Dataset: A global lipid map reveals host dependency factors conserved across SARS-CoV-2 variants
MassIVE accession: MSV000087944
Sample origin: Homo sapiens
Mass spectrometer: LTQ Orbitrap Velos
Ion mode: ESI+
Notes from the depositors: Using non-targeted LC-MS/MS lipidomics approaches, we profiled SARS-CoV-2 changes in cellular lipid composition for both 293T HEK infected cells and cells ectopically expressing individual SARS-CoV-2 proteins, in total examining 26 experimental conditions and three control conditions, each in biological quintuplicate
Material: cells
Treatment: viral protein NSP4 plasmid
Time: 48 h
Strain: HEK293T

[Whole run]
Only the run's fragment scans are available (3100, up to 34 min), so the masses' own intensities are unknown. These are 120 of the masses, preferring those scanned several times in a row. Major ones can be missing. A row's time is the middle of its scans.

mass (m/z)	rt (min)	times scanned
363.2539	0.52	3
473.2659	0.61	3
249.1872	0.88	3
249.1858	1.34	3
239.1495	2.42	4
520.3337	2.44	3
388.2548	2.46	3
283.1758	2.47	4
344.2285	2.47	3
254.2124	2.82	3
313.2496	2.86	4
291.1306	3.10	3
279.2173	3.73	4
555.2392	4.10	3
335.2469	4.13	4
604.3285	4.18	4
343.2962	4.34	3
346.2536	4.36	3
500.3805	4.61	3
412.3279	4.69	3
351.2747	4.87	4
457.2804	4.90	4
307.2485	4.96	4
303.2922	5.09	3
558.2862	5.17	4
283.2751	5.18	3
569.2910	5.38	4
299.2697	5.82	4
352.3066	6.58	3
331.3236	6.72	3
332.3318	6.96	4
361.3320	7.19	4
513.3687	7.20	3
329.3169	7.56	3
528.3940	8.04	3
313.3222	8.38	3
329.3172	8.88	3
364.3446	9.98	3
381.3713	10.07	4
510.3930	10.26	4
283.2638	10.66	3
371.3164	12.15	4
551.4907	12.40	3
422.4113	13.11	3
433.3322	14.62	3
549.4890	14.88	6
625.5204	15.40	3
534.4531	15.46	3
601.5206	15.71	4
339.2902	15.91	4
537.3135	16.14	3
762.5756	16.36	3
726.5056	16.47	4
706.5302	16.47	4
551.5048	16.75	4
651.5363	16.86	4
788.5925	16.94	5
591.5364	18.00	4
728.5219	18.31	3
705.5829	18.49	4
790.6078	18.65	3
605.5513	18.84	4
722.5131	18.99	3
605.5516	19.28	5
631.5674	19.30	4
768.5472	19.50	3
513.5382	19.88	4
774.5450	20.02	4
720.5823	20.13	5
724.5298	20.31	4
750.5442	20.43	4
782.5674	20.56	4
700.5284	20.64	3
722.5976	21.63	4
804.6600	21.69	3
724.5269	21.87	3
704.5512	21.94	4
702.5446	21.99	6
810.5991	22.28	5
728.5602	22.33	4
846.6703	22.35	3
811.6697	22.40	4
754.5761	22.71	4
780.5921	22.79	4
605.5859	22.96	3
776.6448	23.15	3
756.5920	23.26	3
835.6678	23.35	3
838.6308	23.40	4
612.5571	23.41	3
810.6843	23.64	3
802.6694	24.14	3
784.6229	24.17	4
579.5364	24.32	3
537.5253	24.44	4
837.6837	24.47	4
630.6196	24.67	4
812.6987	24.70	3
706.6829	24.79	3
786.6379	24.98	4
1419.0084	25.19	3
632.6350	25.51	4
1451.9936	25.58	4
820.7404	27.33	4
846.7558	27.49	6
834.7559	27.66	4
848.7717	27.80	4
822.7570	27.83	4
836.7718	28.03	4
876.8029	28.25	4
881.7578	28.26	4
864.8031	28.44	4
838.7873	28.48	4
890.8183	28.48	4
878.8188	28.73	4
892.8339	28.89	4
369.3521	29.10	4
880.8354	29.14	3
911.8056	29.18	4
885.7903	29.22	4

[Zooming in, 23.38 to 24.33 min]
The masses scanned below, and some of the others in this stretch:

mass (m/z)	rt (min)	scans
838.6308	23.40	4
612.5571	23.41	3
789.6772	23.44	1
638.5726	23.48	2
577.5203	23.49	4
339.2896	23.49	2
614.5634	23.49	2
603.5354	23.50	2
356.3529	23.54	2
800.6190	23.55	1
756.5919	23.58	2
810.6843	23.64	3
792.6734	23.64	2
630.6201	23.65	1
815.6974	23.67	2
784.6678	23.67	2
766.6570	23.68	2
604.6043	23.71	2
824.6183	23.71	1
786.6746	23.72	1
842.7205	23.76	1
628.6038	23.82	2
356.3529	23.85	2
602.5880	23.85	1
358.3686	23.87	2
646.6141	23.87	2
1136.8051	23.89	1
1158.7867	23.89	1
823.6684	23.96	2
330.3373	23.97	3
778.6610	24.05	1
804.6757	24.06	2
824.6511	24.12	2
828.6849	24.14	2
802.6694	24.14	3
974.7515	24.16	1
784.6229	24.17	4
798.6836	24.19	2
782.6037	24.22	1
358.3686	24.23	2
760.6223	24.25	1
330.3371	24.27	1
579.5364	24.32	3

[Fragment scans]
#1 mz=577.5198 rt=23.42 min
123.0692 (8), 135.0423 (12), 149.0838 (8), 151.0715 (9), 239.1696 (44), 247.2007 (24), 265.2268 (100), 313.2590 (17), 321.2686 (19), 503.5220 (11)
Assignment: The ion is C37H69O4+. A better scan would help confirm this. Much of the strong signal is not assigned to this ion.

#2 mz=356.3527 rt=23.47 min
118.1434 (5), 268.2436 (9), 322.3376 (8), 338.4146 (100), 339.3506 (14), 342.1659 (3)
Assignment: Best ion formula, uncertain: C22H46NO2+. Much of the strong signal is not assigned to this ion.

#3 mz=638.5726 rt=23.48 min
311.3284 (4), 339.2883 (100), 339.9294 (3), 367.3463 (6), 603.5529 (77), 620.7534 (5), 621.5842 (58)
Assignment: The ion is C39H76NO5+. A better scan would help confirm this.

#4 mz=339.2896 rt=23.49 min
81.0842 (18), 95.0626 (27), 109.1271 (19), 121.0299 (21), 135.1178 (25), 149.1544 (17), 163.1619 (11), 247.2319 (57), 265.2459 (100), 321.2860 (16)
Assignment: The ion is C21H39O3+. A better scan would help confirm this. Much of the strong signal is not assigned to this ion.

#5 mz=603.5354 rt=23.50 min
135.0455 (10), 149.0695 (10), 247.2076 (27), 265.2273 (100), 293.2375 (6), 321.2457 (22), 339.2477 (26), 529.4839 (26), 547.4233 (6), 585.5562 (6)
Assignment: Best ion formula, uncertain: C39H71O4+. A better scan would help confirm this. Much of the strong signal is not assigned to this ion.

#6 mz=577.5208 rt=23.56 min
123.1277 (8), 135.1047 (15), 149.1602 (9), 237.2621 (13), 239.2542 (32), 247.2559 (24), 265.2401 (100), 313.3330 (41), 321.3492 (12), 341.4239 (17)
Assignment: Best ion formula, uncertain: C37H69O4+. A better scan would help confirm this. Much of the strong signal is not assigned to this ion.

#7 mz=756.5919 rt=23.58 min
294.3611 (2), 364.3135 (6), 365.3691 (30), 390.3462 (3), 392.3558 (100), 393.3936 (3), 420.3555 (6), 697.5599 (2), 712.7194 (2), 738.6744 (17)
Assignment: Best ion formula, uncertain: C43H83NO7P+. A better scan would help confirm this.

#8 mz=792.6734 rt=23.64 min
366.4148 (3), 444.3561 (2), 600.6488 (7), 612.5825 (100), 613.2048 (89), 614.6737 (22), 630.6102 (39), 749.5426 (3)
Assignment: The ion is C48H90NO7+. A better scan would help confirm this.

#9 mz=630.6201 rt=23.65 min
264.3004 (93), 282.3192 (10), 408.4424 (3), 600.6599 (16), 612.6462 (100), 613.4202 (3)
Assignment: Best ion formula, uncertain: C42H80NO2+. A better scan would help confirm this. Much of the strong signal is not assigned to this ion.

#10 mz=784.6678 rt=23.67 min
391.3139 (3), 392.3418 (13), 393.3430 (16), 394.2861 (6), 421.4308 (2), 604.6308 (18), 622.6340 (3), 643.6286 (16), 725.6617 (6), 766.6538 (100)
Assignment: Best ion formula, uncertain: C46H90NO8+. A better scan would help confirm this.

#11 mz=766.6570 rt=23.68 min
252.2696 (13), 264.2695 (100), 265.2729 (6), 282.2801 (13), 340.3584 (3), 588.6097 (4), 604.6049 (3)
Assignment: The ion is C46H88NO7+.

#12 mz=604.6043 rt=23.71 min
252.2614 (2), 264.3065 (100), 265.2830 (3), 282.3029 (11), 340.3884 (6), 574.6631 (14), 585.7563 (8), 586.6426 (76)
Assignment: The ion is C40H78NO2+. A better scan would help confirm this. Much of the strong signal is not assigned to this ion.

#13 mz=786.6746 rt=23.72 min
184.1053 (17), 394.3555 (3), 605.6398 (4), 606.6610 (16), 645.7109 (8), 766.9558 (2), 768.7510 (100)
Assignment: Best ion formula, uncertain: C46H90NO8+. The selected precursor is its M+2 isotope peak.

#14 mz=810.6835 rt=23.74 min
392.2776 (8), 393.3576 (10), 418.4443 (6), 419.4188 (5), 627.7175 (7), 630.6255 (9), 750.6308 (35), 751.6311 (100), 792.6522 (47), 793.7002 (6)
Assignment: Best ion formula, uncertain: C48H92NO8+. A better scan would help confirm this.

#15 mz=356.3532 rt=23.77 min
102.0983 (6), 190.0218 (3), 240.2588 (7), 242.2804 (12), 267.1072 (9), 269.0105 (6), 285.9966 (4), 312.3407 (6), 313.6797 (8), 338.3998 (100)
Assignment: Best ion formula, uncertain: C22H46NO2+. Much of the strong signal is not assigned to this ion.

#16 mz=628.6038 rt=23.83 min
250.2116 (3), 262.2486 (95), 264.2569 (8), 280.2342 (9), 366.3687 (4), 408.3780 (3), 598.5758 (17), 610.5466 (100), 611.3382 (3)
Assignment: Best ion formula, uncertain: C42H78NO2+. A better scan would help confirm this. Much of the strong signal is not assigned to this ion.

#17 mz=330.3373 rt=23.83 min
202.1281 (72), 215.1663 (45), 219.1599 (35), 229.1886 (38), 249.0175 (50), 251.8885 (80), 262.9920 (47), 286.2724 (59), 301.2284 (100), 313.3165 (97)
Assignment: Best ion formula, uncertain: C20H44NO2+. Much of the strong signal is not assigned to this ion.

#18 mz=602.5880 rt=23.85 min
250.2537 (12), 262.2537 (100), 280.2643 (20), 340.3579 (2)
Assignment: The ion is C40H76NO2+.

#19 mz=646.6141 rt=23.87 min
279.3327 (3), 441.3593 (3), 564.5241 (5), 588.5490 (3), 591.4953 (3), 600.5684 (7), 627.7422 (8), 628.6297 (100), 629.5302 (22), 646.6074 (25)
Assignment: Reads as inorganic or metal-containing ion.

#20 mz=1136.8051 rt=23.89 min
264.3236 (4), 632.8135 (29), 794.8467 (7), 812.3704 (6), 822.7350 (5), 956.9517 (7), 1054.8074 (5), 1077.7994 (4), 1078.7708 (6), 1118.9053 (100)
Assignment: Best ion formula, uncertain: C60H114NO18+. A better scan would help confirm this. Much of the strong signal is not assigned to this ion.

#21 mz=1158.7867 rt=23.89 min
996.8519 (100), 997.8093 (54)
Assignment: Best ion formula, uncertain: C60H113NNaO18+. This ion alone may not settle the call.

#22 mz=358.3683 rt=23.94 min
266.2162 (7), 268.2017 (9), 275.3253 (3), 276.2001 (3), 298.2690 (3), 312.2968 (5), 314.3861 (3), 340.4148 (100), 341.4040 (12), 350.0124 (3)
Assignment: Best ion formula, uncertain: C22H48NO2+.

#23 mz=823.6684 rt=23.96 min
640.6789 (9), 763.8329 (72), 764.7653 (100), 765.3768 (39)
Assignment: The ion is C46H93N2NaO6P+. A better scan would help confirm this. Much of the strong signal is not assigned to this ion.

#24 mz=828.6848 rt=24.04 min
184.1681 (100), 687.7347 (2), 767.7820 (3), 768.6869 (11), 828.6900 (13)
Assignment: Best ion formula, uncertain: C48H95NO7P+. A better scan would help confirm this.

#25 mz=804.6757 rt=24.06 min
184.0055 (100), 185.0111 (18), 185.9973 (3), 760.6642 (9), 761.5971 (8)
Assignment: Best ion formula, uncertain: C46H93NO7P+. The selected precursor is its M+2 isotope peak.

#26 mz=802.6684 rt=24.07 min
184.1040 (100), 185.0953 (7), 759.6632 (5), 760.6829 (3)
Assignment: Best ion formula, uncertain: C46H93NO7P+. A better scan would help confirm this.

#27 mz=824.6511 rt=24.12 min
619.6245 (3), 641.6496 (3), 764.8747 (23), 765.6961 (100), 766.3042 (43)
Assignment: Best ion formula, uncertain: C46H92NNaO7P+. This ion alone may not settle the call. Much of the strong signal is not assigned to this ion.

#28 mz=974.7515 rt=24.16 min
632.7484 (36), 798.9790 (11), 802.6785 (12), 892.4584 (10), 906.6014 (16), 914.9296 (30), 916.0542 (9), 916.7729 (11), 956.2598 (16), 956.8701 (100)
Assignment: Best ion formula, uncertain: C54H104NO13+. A better scan would help confirm this. Much of the strong signal is not assigned to this ion.

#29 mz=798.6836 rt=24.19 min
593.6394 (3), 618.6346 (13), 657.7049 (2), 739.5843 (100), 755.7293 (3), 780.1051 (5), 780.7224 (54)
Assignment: Best ion formula, uncertain: C47H92NO8+. A better scan would help confirm this. Much of the strong signal is not assigned to this ion.

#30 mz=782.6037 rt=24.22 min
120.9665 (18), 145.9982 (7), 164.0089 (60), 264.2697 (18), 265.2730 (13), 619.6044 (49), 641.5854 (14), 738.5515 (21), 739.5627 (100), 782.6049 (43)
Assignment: Losses from the precursor: C2H8NO4P to 641.5854. Tentatively the lipid PE O-38:1 (C43H86NO7P, [M+Na]+).

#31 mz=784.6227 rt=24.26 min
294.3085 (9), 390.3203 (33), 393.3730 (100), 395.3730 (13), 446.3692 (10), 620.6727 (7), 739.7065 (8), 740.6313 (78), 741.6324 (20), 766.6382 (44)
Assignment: Tentatively the lipid PE O-40:3 (C45H86NO7P, [M+H]+). A better scan would help confirm this.

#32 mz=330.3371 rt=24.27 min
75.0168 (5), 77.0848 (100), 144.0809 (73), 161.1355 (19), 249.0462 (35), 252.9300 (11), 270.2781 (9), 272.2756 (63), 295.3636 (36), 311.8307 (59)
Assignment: Best ion formula, uncertain: C20H44NO2+. Much of the strong signal is not assigned to this ion.

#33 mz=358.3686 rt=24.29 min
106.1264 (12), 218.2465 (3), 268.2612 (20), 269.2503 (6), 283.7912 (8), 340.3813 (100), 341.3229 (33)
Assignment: Best ion formula, uncertain: C22H48NO2+. A better scan would help confirm this. Much of the strong signal is not assigned to this ion.

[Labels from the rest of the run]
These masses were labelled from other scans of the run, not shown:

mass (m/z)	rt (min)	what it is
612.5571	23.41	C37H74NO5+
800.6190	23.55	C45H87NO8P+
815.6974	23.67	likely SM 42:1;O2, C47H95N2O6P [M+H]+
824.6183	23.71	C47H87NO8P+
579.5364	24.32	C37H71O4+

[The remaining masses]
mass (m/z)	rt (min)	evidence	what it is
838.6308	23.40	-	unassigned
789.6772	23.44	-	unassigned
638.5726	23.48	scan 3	probably C39H76NO5+
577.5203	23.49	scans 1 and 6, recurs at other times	probably C37H69O4+ (the spectrum may be mixed) (perhaps background, or a peak's tail)
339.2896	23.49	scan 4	probably C21H39O3+ (the spectrum may be mixed)
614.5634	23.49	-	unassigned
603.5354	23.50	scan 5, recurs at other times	tentatively C39H71O4+ (the spectrum may be mixed) (perhaps background, or a peak's tail)
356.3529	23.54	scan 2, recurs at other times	tentatively C22H46NO2+ (the spectrum may be mixed) (perhaps background, or a peak's tail)
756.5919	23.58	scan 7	tentatively C43H83NO7P+
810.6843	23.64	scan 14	tentatively C48H92NO8+
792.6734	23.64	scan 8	probably C48H90NO7+
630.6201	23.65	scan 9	tentatively C42H80NO2+ (the spectrum may be mixed)
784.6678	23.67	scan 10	tentatively C46H90NO8+
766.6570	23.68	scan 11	C46H88NO7+
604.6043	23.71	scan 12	probably C40H78NO2+ (the spectrum may be mixed)
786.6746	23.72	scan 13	perhaps an isotope peak of C46H90NO8+
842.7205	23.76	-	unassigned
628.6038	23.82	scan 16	tentatively C42H78NO2+ (the spectrum may be mixed)
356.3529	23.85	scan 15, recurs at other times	tentatively C22H46NO2+ (the spectrum may be mixed) (perhaps background, or a peak's tail)
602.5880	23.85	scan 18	C40H76NO2+
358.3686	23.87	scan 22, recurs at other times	tentatively C22H48NO2+ (perhaps background, or a peak's tail)
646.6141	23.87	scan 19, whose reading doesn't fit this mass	unassigned
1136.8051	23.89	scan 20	tentatively C60H114NO18+ (the spectrum may be mixed)
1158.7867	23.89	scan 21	tentatively C60H113NNaO18+
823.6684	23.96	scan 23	probably C46H93N2NaO6P+ (the spectrum may be mixed)
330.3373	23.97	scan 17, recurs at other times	tentatively C20H44NO2+ (the spectrum may be mixed) (perhaps background, or a peak's tail)
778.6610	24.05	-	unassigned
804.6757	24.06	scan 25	perhaps an isotope peak of C46H93NO7P+
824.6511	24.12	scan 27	tentatively C46H92NNaO7P+ (the spectrum may be mixed)
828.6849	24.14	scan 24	tentatively C48H95NO7P+
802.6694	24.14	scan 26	tentatively C46H93NO7P+
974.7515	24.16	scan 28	tentatively C54H104NO13+ (the spectrum may be mixed)
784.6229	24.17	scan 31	tentatively PE O-40:3, C45H86NO7P [M+H]+
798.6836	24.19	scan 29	tentatively C47H92NO8+ (the spectrum may be mixed)
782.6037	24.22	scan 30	tentatively PE O-38:1, C43H86NO7P [M+Na]+
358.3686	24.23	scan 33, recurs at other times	tentatively C22H48NO2+ (the spectrum may be mixed) (perhaps background, or a peak's tail)
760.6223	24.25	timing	probably [M+H]+ of the molecule that gives 782.6037 (tentatively PE O-38:1)
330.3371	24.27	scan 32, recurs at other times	tentatively C20H44NO2+ (the spectrum may be mixed) (perhaps background, or a peak's tail)

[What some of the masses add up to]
- At 24.22 min, 2 masses probably come from one molecule, tentatively PE O-38:1 (C43H86NO7P): 782.6037 [M+Na]+ and 760.6223 [M+H]+.